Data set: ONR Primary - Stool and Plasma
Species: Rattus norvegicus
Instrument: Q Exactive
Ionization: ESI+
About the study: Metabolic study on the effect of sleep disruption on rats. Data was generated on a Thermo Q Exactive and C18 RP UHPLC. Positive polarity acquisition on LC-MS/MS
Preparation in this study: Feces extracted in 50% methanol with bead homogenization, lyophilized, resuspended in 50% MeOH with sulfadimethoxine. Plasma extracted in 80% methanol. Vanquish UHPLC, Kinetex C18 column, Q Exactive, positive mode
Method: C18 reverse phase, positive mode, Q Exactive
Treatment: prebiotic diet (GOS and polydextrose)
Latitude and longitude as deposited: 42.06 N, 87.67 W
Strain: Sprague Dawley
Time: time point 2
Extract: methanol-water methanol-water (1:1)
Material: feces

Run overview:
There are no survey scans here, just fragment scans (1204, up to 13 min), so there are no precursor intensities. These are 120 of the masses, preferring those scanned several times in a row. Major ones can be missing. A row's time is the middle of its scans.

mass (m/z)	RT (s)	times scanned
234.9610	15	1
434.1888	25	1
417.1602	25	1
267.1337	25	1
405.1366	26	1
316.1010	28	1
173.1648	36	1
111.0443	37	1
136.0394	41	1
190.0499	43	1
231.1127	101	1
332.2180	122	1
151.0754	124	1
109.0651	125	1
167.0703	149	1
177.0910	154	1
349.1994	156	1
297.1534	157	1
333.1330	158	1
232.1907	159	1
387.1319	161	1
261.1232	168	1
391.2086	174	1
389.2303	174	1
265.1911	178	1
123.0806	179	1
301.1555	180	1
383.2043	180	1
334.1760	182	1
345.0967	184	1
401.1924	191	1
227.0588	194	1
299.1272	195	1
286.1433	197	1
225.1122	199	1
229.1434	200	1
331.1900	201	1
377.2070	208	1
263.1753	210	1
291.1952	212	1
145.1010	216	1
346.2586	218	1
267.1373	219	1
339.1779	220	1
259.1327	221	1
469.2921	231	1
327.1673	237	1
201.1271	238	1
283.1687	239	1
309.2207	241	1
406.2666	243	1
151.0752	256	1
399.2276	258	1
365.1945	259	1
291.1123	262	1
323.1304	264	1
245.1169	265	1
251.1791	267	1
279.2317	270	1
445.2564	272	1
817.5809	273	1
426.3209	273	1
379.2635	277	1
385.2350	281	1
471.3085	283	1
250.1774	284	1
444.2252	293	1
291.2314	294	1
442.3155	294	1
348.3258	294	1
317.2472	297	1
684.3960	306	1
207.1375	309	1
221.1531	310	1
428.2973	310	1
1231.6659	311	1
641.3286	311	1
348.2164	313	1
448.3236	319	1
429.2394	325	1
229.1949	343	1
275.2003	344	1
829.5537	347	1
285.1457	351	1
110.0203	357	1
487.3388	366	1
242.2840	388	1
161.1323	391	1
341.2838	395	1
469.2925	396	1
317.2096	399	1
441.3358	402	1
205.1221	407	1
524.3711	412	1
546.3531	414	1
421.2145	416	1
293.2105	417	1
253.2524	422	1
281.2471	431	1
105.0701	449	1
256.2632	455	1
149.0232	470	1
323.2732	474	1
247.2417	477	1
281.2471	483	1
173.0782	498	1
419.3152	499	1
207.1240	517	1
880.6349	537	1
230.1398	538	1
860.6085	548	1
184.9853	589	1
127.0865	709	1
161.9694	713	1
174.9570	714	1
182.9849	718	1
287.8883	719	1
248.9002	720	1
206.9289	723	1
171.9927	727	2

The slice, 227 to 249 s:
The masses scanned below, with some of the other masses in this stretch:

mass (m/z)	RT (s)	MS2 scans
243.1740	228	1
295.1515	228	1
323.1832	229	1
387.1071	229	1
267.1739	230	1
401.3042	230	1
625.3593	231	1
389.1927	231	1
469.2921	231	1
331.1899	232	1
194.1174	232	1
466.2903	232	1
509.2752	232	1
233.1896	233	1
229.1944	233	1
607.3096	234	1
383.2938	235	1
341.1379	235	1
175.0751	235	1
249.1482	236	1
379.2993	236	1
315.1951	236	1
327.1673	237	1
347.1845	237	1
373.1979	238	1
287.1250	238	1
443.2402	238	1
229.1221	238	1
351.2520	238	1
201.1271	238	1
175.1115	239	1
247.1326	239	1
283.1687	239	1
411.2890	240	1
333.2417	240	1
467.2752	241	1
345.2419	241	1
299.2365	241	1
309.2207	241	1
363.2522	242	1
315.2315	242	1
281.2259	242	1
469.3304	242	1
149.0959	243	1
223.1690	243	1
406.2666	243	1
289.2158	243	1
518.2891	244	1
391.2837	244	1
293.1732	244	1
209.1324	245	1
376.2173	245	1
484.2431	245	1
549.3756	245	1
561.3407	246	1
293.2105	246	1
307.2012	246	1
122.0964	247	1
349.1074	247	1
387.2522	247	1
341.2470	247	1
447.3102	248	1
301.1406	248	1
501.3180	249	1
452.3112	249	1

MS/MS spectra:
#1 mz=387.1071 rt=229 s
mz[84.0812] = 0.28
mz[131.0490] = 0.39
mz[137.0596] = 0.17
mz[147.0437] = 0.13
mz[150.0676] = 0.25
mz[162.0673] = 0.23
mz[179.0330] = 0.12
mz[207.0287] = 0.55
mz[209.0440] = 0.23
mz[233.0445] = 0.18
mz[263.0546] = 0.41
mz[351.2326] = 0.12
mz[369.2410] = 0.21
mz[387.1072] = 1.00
Fragments with one fitting formula: 84.0812 C5H10N+.

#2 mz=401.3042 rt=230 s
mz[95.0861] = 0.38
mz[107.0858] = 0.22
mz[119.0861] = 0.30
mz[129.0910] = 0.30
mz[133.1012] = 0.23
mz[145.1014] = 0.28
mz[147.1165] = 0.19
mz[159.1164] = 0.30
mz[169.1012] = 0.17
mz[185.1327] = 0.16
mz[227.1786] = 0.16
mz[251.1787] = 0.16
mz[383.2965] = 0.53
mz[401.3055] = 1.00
Composition C26H41O3+; not identified further. Estimated probability 1.00. Class: Steroids and steroid derivatives.
Peak formulas, by exact mass:
- 95.0861 C7H11+
- 107.0858 C8H11+
- 119.0861 C9H11+
- 129.0910 C7H13O2+
- 133.1012 C10H13+
- 145.1014 C11H13+
- 147.1165 C11H15+
- 159.1164 C12H15+
- 169.1012 C13H13+
- 185.1327 C14H17+
- 227.1786 C17H23+
- 401.3055 precursor

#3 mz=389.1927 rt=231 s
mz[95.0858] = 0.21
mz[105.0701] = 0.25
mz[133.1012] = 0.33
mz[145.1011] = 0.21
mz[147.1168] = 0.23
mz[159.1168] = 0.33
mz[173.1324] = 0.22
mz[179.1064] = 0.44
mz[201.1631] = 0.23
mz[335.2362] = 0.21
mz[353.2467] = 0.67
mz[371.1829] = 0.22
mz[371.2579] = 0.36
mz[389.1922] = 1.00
C20H30NaO6+; most likely C20H30O6 as [M+Na]+. No structure assigned. Estimated probability 0.94.
Peak formulas, by exact mass:
- 95.0858 C7H11+
- 105.0701 C8H9+
- 133.1012 C10H13+
- 145.1011 C11H13+
- 147.1168 C11H15+
- 159.1168 C12H15+
- 173.1324 C13H17+
- 179.1064 C11H15O2+
- 201.1631 C15H21+
- 371.1829 C20H28NaO5+ (H2O lost)
- 389.1922 precursor

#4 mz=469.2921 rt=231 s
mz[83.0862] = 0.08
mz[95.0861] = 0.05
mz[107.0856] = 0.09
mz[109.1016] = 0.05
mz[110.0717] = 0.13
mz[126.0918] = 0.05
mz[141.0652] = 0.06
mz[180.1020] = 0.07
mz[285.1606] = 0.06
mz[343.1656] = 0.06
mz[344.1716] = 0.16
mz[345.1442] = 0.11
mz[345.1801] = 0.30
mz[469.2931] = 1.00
Composition C27H42NaO5+; not identified further. Another ion of the same compound would help confirm this.

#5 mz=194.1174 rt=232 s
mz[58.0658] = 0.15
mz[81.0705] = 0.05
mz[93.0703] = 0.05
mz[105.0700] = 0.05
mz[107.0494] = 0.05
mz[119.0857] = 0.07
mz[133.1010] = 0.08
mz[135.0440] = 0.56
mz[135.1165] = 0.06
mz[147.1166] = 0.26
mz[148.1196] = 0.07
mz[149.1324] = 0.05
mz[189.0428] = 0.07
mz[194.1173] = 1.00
Composition C11H16NO2+; not identified further. Estimated probability 1.00.
Peak formulas, by exact mass:
- 58.0658 C3H8N+
- 81.0705 C6H9+
- 93.0703 C7H9+
- 105.0700 C8H9+ (C3H7NO2 lost)
- 107.0494 C7H7O+ (C4H9NO lost)
- 119.0857 C9H11+ (C2H5NO2 lost)
- 133.1010 C10H13+ (CH3NO2 lost)
- 135.0440 C8H7O2+ (C3H9N lost)
- 135.1165 C10H15+ (CHNO2 lost)
- 194.1173 precursor

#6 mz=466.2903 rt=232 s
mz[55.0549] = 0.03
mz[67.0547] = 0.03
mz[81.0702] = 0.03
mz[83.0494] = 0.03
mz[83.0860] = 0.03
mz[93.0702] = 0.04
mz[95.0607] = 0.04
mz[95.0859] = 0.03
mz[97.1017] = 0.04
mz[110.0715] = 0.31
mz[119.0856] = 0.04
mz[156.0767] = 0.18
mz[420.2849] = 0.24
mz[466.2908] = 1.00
Ion formula probably C24H40N3O6+. Estimated probability 0.64.
Peak formulas, by exact mass:
- 55.0549 C4H7+
- 67.0547 C5H7+
- 81.0702 C6H9+
- 83.0494 C5H7O+
- 83.0860 C6H11+
- 93.0702 C7H9+
- 95.0607 C5H7N2+
- 95.0859 C7H11+
- 97.1017 C7H13+
- 110.0715 C5H8N3+
- 119.0856 C9H11+
- 156.0767 C6H10N3O2+
- 420.2849 C23H38N3O4+ (CH2O2 lost)
- 466.2908 precursor

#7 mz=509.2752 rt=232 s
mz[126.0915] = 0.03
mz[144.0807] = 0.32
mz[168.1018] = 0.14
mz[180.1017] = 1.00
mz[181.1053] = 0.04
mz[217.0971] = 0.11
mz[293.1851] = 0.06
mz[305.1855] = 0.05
Fragments with one fitting formula: 144.0807 C10H10N+. Ranked ion formulas (unconfirmed): C28H37N4O5+ 0.28.

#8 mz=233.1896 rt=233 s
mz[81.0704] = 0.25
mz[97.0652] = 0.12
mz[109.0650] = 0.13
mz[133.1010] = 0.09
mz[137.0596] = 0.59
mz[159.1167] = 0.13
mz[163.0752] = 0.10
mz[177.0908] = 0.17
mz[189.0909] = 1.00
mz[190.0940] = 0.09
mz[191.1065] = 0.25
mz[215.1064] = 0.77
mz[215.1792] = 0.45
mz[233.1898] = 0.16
Ion formula probably C16H25O+. Much of the strong signal is not assigned to this ion.

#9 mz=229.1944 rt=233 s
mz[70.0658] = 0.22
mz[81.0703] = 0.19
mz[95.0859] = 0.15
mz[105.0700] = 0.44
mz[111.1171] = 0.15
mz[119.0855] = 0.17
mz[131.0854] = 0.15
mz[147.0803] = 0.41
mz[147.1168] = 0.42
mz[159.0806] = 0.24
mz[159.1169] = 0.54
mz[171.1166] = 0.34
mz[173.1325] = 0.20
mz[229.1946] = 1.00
Losses from the precursor: C4H8 to 173.1325. Fragments with one fitting formula: 173.1325 C13H17+, 171.1166 C13H15+, 159.1169 C12H15+, 147.1168 C11H15+, 131.0854 C10H11+, 119.0855 C9H11+, 111.1171 C8H15+, 105.0700 C8H9+, 95.0859 C7H11+, 81.0703 C6H9+.

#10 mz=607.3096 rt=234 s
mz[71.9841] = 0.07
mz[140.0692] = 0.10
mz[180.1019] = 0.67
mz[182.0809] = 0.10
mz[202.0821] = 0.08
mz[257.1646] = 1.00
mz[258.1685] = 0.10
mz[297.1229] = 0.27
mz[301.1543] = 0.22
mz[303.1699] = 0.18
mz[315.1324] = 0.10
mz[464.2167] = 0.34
Ion formula probably C33H43N4O7+. A better scan would help confirm this. Estimated probability 0.72.
Peak formulas, by exact mass:
- 140.0692 C5H8N4O+•
- 180.1019 C10H14NO2+
- 182.0809 C9H12NO3+
- 202.0821 C7H12N3O4+
- 257.1646 C16H21N2O+
- 297.1229 C17H17N2O3+
- 301.1543 C17H21N2O3+
- 303.1699 C17H23N2O3+
- 315.1324 C14H21NO7+•

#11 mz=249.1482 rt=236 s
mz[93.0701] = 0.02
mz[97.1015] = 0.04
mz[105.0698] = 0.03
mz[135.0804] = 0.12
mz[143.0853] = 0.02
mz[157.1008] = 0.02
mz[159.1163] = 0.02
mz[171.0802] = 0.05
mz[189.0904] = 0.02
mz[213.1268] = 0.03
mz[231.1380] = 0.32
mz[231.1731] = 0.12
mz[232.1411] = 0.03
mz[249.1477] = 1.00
C15H21O3+; most likely C15H20O3 as [M+H]+. No structure assigned. Estimated probability 0.92.
Peak formulas, by exact mass:
- 93.0701 C7H9+
- 97.1015 C7H13+
- 105.0698 C8H9+
- 135.0804 C9H11O+
- 143.0853 C11H11+
- 157.1008 C12H13+ (C3H8O3 lost)
- 159.1163 C12H15+ (C3H6O3 lost)
- 171.0802 C12H11O+
- 189.0904 C12H13O2+ (C3H8O lost)
- 213.1268 C15H17O+ (2 H2O lost)
- 231.1380 C15H19O2+ (H2O lost)
- 249.1477 precursor

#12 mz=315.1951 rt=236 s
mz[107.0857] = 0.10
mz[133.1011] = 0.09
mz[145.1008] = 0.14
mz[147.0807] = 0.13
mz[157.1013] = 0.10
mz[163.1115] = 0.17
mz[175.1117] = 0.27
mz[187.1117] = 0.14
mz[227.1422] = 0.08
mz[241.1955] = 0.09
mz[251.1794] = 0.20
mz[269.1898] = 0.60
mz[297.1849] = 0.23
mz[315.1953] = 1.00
Composition C20H27O3+; not identified further. Estimated probability 1.00.
Peak formulas, by exact mass:
- 107.0857 C8H11+
- 133.1011 C10H13+
- 145.1008 C11H13+
- 147.0807 C10H11O+
- 157.1013 C12H13+
- 163.1115 C11H15O+
- 175.1117 C12H15O+
- 187.1117 C13H15O+
- 241.1955 C18H25+ (C2H2O3 lost)
- 251.1794 C19H23+ (CH2O2 + H2O lost)
- 269.1898 C19H25O+ (CH2O2 lost)
- 297.1849 C20H25O2+ (H2O lost)
- 315.1953 precursor

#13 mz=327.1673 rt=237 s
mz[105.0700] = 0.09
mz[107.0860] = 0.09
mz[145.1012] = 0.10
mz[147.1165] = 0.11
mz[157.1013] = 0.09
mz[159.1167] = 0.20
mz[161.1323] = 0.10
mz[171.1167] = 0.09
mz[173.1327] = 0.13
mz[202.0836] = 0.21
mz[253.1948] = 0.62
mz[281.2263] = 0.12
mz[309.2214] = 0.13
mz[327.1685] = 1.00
Ion formula probably C17H24N2NaO3+. A better scan would help confirm this. Estimated probability 0.79.
Peak formulas, by exact mass:
- 105.0700 C8H9+
- 107.0860 C8H11+
- 145.1012 C11H13+
- 147.1165 C11H15+
- 157.1013 C12H13+
- 159.1167 C12H15+
- 161.1323 C12H17+
- 171.1167 C13H15+
- 173.1327 C13H17+
- 202.0836 C10H13NNaO2+
- 327.1685 precursor

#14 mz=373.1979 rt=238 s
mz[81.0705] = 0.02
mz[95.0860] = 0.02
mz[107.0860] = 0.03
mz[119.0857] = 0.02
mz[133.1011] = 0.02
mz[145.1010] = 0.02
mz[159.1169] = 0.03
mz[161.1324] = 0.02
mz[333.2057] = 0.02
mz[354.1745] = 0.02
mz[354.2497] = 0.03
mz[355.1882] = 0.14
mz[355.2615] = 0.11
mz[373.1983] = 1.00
C20H30NaO5+; most likely C20H30O5 as [M+Na]+. No structure assigned. Estimated probability 0.82.
Peak formulas, by exact mass:
- 81.0705 C6H9+
- 95.0860 C7H11+
- 107.0860 C8H11+
- 119.0857 C9H11+
- 133.1011 C10H13+
- 145.1010 C11H13+
- 159.1169 C12H15+
- 161.1324 C12H17+
- 333.2057 C20H29O4+ (HNaO lost)
- 355.1882 C20H28NaO4+ (H2O lost)
- 373.1983 precursor

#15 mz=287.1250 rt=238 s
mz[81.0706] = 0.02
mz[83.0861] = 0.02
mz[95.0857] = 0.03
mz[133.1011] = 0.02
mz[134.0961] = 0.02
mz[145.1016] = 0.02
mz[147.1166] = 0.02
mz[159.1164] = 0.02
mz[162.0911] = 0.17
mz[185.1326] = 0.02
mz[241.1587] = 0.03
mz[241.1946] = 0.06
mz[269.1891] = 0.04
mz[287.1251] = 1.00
C15H20NaO4+; most likely C15H20O4 as [M+Na]+. No structure assigned.

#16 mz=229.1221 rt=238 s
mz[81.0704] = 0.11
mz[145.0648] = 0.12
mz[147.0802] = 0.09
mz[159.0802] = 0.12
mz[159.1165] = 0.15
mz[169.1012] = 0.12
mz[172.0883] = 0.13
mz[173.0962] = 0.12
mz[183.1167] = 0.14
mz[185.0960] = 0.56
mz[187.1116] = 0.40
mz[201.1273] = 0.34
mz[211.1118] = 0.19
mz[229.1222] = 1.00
The ion is best explained as C15H17O2+.
Peak formulas, by exact mass:
- 81.0704 C6H9+
- 145.0648 C10H9O+ (C5H8O lost)
- 147.0802 C10H11O+ (C5H6O lost)
- 159.0802 C11H11O+ (C4H6O lost)
- 159.1165 C12H15+ (C3H2O2 lost)
- 169.1012 C13H13+ (C2H4O2 lost)
- 172.0883 C12H12O+•
- 173.0962 C12H13O+ (C3H4O lost)
- 183.1167 C14H15+ (CH2O2 lost)
- 185.0960 C13H13O+ (C2H4O lost)
- 187.1116 C13H15O+ (C2H2O lost)
- 201.1273 C14H17O+ (CO lost)
- 211.1118 C15H15O+ (H2O lost)
- 229.1222 precursor

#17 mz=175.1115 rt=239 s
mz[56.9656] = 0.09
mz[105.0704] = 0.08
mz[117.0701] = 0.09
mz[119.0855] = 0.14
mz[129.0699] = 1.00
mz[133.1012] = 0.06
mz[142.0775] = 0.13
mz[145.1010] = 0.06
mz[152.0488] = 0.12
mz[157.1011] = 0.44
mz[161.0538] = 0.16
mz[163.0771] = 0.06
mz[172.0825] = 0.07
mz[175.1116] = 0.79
Composition C12H15O+; not identified further. Estimated probability 1.00.
Peak formulas, by exact mass:
- 105.0704 C8H9+ (C4H6O lost)
- 117.0701 C9H9+ (C3H6O lost)
- 119.0855 C9H11+ (C3H4O lost)
- 129.0699 C10H9+ (C2H6O lost)
- 133.1012 C10H13+ (C2H2O lost)
- 142.0775 C11H10+•
- 145.1010 C11H13+ (CH2O lost)
- 157.1011 C12H13+ (H2O lost)
- 175.1116 precursor

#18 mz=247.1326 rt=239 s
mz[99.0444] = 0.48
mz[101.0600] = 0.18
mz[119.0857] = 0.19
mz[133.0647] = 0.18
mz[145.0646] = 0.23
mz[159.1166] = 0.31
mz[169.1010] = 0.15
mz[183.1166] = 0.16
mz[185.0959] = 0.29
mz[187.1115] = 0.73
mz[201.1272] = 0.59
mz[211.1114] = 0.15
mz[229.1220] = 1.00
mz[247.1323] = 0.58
Composition C15H19O3+; not identified further. Estimated probability 1.00.
Peak formulas, by exact mass:
- 99.0444 C5H7O2+
- 101.0600 C5H9O2+
- 119.0857 C9H11+
- 133.0647 C9H9O+
- 145.0646 C10H9O+
- 159.1166 C12H15+ (C3H4O3 lost)
- 169.1010 C13H13+ (C2H6O3 lost)
- 183.1166 C14H15+ (CH2O2 + H2O lost)
- 185.0959 C13H13O+ (C2H6O2 lost)
- 187.1115 C13H15O+ (C2H4O2 lost)
- 201.1272 C14H17O+ (CH2O2 lost)
- 211.1114 C15H15O+ (2 H2O lost)
- 229.1220 C15H17O2+ (H2O lost)
- 247.1323 precursor

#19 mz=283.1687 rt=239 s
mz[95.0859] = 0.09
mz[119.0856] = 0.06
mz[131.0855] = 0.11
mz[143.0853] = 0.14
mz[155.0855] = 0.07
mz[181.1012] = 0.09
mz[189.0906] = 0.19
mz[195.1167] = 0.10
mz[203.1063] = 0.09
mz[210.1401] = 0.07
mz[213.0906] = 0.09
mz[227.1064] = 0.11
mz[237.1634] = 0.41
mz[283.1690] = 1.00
Composition C19H23O2+; not identified further. Estimated probability 0.90.
Peak formulas, by exact mass:
- 95.0859 C7H11+
- 119.0856 C9H11+
- 131.0855 C10H11+
- 143.0853 C11H11+
- 155.0855 C12H11+
- 181.1012 C14H13+
- 189.0906 C12H13O2+ (C7H10 lost)
- 195.1167 C15H15+ (C4H8O2 lost)
- 203.1063 C13H15O2+ (C6H8 lost)
- 210.1401 C16H18+•
- 213.0906 C14H13O2+ (C5H10 lost)
- 227.1064 C15H15O2+ (C4H8 lost)
- 237.1634 C18H21+ (CH2O2 lost)
- 283.1690 precursor

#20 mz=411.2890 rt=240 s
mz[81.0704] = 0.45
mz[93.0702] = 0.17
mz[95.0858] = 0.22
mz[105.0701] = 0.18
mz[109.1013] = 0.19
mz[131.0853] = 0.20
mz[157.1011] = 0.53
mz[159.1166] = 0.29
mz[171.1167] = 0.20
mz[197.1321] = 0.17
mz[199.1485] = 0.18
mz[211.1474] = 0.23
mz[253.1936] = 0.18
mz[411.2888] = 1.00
Composition C27H39O3+; not identified further. Estimated probability 1.00. Class: Steroids and steroid derivatives.
Peak formulas, by exact mass:
- 81.0704 C6H9+
- 93.0702 C7H9+
- 95.0858 C7H11+
- 105.0701 C8H9+
- 109.1013 C8H13+
- 131.0853 C10H11+
- 157.1011 C12H13+
- 159.1166 C12H15+
- 171.1167 C13H15+
- 197.1321 C15H17+
- 199.1485 C15H19+
- 211.1474 C16H19+
- 411.2888 precursor

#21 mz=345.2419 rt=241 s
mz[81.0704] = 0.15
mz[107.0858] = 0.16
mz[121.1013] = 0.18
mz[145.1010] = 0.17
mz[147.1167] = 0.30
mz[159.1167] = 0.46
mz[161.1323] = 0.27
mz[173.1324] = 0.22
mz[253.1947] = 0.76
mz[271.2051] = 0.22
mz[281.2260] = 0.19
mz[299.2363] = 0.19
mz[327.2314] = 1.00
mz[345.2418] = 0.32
Composition C22H33O3+; not identified further. Estimated probability 1.00.
Peak formulas, by exact mass:
- 81.0704 C6H9+
- 107.0858 C8H11+
- 121.1013 C9H13+
- 145.1010 C11H13+
- 147.1167 C11H15+
- 159.1167 C12H15+
- 161.1323 C12H17+
- 173.1324 C13H17+
- 253.1947 C19H25+ (C3H8O3 lost)
- 271.2051 C19H27O+ (C3H6O2 lost)
- 281.2260 C21H29+ (CH2O2 + H2O lost)
- 299.2363 C21H31O+ (CH2O2 lost)
- 327.2314 C22H31O2+ (H2O lost)
- 345.2418 precursor

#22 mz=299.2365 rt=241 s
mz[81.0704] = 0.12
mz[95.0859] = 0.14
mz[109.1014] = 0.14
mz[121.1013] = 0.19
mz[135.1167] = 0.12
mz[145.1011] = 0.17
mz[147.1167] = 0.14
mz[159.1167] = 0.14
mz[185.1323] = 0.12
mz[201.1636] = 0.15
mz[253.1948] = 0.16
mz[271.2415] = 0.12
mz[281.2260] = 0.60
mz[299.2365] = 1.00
Composition C21H31O+; not identified further. Estimated probability 1.00. Class: Steroids and steroid derivatives.
Peak formulas, by exact mass:
- 81.0704 C6H9+
- 95.0859 C7H11+
- 109.1014 C8H13+
- 121.1013 C9H13+
- 135.1167 C10H15+
- 145.1011 C11H13+
- 147.1167 C11H15+
- 159.1167 C12H15+
- 185.1323 C14H17+
- 201.1636 C15H21+ (C6H10O lost)
- 253.1948 C19H25+ (C2H6O lost)
- 271.2415 C20H31+ (CO lost)
- 281.2260 C21H29+ (H2O lost)
- 299.2365 precursor

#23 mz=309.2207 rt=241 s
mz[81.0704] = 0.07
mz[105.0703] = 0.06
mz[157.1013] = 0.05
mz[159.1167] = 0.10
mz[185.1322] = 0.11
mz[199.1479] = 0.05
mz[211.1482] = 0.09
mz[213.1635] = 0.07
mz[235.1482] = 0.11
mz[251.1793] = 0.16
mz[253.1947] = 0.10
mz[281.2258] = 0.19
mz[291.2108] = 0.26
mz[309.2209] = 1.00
Composition C22H29O+; not identified further. Estimated probability 0.97.
Peak formulas, by exact mass:
- 81.0704 C6H9+
- 105.0703 C8H9+
- 157.1013 C12H13+
- 159.1167 C12H15+
- 185.1322 C14H17+
- 199.1479 C15H19+
- 211.1482 C16H19+ (C6H10O lost)
- 213.1635 C16H21+ (C6H8O lost)
- 235.1482 C18H19+ (C4H10O lost)
- 251.1793 C19H23+ (C3H6O lost)
- 253.1947 C19H25+ (C3H4O lost)
- 281.2258 C21H29+ (CO lost)
- 291.2108 C22H27+ (H2O lost)
- 309.2209 precursor

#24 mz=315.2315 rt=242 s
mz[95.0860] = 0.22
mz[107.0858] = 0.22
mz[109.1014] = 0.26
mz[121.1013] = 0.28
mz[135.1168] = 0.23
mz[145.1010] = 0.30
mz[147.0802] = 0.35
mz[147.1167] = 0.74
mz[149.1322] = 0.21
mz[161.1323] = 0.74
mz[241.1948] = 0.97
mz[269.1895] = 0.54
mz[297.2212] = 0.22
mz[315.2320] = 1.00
Composition C21H31O2+; not identified further. Estimated probability 1.00.
Peak formulas, by exact mass:
- 95.0860 C7H11+
- 107.0858 C8H11+
- 109.1014 C8H13+
- 121.1013 C9H13+
- 135.1168 C10H15+
- 145.1010 C11H13+
- 147.0802 C10H11O+
- 147.1167 C11H15+
- 149.1322 C11H17+
- 161.1323 C12H17+
- 241.1948 C18H25+ (C3H6O2 lost)
- 269.1895 C19H25O+ (C2H6O lost)
- 297.2212 C21H29O+ (H2O lost)
- 315.2320 precursor

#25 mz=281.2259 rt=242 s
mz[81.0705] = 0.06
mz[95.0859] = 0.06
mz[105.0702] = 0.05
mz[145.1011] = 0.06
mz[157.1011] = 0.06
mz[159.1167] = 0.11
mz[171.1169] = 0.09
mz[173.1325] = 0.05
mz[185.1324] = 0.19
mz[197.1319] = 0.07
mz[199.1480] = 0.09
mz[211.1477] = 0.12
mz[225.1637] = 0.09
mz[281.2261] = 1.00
Composition C21H29+; not identified further. Estimated probability 1.00.
Peak formulas, by exact mass:
- 81.0705 C6H9+
- 95.0859 C7H11+
- 105.0702 C8H9+
- 145.1011 C11H13+
- 157.1011 C12H13+
- 159.1167 C12H15+
- 171.1169 C13H15+
- 173.1325 C13H17+
- 185.1324 C14H17+ (C7H12 lost)
- 197.1319 C15H17+ (C6H12 lost)
- 199.1480 C15H19+ (C6H10 lost)
- 211.1477 C16H19+ (C5H10 lost)
- 225.1637 C17H21+ (C4H8 lost)
- 281.2261 precursor

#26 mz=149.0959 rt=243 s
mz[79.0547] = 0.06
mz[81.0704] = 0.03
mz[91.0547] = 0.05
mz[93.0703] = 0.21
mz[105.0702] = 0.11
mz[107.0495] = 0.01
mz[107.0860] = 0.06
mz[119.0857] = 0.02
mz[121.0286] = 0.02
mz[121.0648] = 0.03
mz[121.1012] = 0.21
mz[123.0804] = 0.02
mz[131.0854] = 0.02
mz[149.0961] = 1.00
Composition C10H13O+; not identified further. Estimated probability 1.00.
Peak formulas, by exact mass:
- 79.0547 C6H7+ (C4H6O lost)
- 81.0704 C6H9+ (C4H4O lost)
- 91.0547 C7H7+ (C3H6O lost)
- 93.0703 C7H9+ (C3H4O lost)
- 105.0702 C8H9+ (C2H4O lost)
- 107.0495 C7H7O+ (C3H6 lost)
- 107.0860 C8H11+ (C2H2O lost)
- 119.0857 C9H11+ (CH2O lost)
- 121.0648 C8H9O+ (C2H4 lost)
- 121.1012 C9H13+ (CO lost)
- 123.0804 C8H11O+ (C2H2 lost)
- 131.0854 C10H11+ (H2O lost)
- 149.0961 precursor

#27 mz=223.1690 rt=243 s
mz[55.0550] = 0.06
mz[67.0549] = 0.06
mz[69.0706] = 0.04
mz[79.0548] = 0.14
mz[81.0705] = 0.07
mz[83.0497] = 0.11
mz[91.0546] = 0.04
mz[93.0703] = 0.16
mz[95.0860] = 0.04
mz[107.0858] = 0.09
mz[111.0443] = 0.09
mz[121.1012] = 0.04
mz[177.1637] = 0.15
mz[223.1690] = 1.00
Composition C14H23O2+; not identified further. Estimated probability 1.00.
Peak formulas, by exact mass:
- 55.0550 C4H7+
- 67.0549 C5H7+
- 69.0706 C5H9+
- 79.0548 C6H7+
- 81.0705 C6H9+
- 83.0497 C5H7O+
- 91.0546 C7H7+
- 93.0703 C7H9+
- 95.0860 C7H11+
- 107.0858 C8H11+
- 111.0443 C6H7O2+
- 121.1012 C9H13+
- 177.1637 C13H21+ (CH2O2 lost)
- 223.1690 precursor

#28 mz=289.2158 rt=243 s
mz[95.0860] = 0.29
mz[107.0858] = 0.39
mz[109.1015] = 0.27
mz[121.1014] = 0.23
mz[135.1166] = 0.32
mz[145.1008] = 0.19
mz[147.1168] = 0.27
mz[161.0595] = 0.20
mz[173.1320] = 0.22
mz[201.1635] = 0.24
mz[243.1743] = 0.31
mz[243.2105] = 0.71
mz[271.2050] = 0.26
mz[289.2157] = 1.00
Composition C19H29O2+; not identified further. Estimated probability 1.00.
Peak formulas, by exact mass:
- 95.0860 C7H11+
- 107.0858 C8H11+
- 109.1015 C8H13+
- 121.1014 C9H13+
- 135.1166 C10H15+
- 145.1008 C11H13+
- 147.1168 C11H15+
- 161.0595 C10H9O2+
- 173.1320 C13H17+
- 201.1635 C15H21+ (C4H8O2 lost)
- 243.1743 C17H23O+ (C2H6O lost)
- 243.2105 C18H27+ (CH2O2 lost)
- 271.2050 C19H27O+ (H2O lost)
- 289.2157 precursor

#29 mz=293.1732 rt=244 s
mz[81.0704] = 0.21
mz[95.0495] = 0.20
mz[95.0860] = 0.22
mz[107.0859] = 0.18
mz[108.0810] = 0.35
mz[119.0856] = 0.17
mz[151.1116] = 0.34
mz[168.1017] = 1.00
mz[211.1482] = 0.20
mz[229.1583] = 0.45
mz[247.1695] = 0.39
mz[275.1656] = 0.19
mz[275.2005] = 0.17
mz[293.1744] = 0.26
Ion formula probably C17H25O4+. Estimated probability 0.80.
Peak formulas, by exact mass:
- 81.0704 C6H9+
- 95.0495 C6H7O+
- 95.0860 C7H11+
- 107.0859 C8H11+
- 119.0856 C9H11+
- 151.1116 C10H15O+
- 211.1482 C16H19+
- 229.1583 C16H21O+ (CH2O2 + H2O lost)
- 247.1695 C16H23O2+ (CH2O2 lost)
- 293.1744 precursor

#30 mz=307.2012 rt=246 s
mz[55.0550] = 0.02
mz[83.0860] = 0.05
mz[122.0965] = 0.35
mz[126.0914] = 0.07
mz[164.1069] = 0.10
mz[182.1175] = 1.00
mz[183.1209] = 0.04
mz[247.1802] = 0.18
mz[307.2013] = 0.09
Ion formula probably C17H27N2O3+. Estimated probability 0.51.
Peak formulas, by exact mass:
- 83.0860 C6H11+
- 122.0965 C8H12N+
- 126.0914 C7H12NO+
- 164.1069 C10H14NO+
- 182.1175 C10H16NO2+
- 247.1802 C15H23N2O+ (C2H4O2 lost)
- 307.2013 precursor

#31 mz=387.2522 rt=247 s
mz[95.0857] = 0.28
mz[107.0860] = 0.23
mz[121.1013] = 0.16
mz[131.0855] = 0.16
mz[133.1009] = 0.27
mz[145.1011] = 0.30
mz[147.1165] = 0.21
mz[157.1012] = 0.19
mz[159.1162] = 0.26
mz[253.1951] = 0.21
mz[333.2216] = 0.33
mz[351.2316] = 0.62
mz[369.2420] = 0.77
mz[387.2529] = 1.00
Composition C24H35O4+; not identified further. Estimated probability 1.00. Class: Steroids and steroid derivatives.
Chance of each structure for C24H34O4 [M+H]+:
- CC(C=CC(=O)O)C1CCC2C3C(=O)C=C4CC(O)CCC4(C)C3CCC12C (in silico), p=9%
- CC(C=CC(=O)O)C1CCC2C3CC(=O)C4CC(=O)CCC4(C)C3CCC12C (in silico), p=5%
- none of these, p=86%
Peak formulas, by exact mass:
- 95.0857 C7H11+
- 107.0860 C8H11+
- 121.1013 C9H13+
- 131.0855 C10H11+
- 133.1009 C10H13+
- 145.1011 C11H13+
- 147.1165 C11H15+
- 157.1012 C12H13+
- 159.1162 C12H15+
- 253.1951 C19H25+
- 333.2216 C24H29O+ (3 H2O lost)
- 351.2316 C24H31O2+ (2 H2O lost)
- 369.2420 C24H33O3+ (H2O lost)
- 387.2529 precursor

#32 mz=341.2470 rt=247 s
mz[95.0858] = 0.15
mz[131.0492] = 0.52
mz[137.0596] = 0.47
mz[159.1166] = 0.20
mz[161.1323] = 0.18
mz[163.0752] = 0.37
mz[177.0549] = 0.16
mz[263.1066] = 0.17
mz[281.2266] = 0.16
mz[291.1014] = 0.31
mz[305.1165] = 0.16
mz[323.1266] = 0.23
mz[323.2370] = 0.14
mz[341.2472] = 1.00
Composition C23H33O2+; not identified further. Estimated probability 0.99. Class: Steroids and steroid derivatives.
Peak formulas, by exact mass:
- 95.0858 C7H11+
- 131.0492 C9H7O+
- 137.0596 C8H9O2+
- 159.1166 C12H15+
- 161.1323 C12H17+
- 163.0752 C10H11O2+
- 281.2266 C21H29+ (C2H4O2 lost)
- 323.2370 C23H31O+ (H2O lost)
- 341.2472 precursor

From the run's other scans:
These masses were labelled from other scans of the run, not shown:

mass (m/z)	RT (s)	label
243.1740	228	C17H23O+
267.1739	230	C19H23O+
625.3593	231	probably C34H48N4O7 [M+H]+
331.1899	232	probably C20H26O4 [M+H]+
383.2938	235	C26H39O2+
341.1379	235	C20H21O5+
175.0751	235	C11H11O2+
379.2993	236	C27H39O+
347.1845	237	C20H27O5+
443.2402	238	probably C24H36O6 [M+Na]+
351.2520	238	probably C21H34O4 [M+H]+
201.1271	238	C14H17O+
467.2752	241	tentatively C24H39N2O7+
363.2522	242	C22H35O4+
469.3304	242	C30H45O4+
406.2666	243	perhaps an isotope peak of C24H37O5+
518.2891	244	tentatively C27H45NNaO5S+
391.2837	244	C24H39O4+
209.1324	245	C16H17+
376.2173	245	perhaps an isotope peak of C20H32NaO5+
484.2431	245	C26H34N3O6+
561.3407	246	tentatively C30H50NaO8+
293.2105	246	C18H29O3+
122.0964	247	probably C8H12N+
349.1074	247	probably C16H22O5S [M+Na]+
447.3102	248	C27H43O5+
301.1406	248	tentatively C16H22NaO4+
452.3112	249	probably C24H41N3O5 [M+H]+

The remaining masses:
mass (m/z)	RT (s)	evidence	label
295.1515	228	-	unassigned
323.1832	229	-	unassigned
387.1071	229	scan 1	unassigned
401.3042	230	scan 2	C26H41O3+
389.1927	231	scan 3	probably C20H30O6 [M+Na]+
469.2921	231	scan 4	probably C27H42NaO5+
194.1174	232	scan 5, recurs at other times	C11H16NO2+ (perhaps background, or a peak's tail)
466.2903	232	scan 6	tentatively C24H40N3O6+
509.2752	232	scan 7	unassigned
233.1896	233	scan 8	tentatively C16H25O+ (the spectrum may be mixed)
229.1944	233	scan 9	unassigned
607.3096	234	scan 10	tentatively C33H43N4O7+
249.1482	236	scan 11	probably C15H20O3 [M+H]+
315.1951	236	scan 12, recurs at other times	C20H27O3+ (perhaps background, or a peak's tail)
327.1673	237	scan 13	tentatively C17H24N2NaO3+
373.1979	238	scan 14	probably C20H30O5 [M+Na]+
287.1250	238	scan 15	probably C15H20O4 [M+Na]+
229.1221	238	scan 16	C15H17O2+
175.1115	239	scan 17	C12H15O+
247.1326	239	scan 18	C15H19O3+
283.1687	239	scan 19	C19H23O2+
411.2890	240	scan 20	C27H39O3+
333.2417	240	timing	probably [M+H-H2O]+ of the molecule that gives 351.2520 (C21H34O4)
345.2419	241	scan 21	C22H33O3+
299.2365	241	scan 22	C21H31O+
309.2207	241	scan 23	C22H29O+
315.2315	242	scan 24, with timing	probably [M+H-2H2O]+ of the molecule that gives 351.2520 (C21H34O4)
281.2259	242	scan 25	C21H29+
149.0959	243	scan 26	C10H13O+
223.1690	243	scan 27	C14H23O2+
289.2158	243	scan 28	C19H29O2+
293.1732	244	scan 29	tentatively C17H25O4+
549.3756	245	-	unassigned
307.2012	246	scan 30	tentatively C17H27N2O3+
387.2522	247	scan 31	C24H35O4+
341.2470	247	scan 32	C23H33O2+
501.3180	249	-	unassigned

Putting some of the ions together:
- At 238 s, 3 masses probably come from one molecule, C21H34O4: 351.2520 [M+H]+, 333.2417 [M+H-H2O]+ and 315.2315 [M+H-2H2O]+.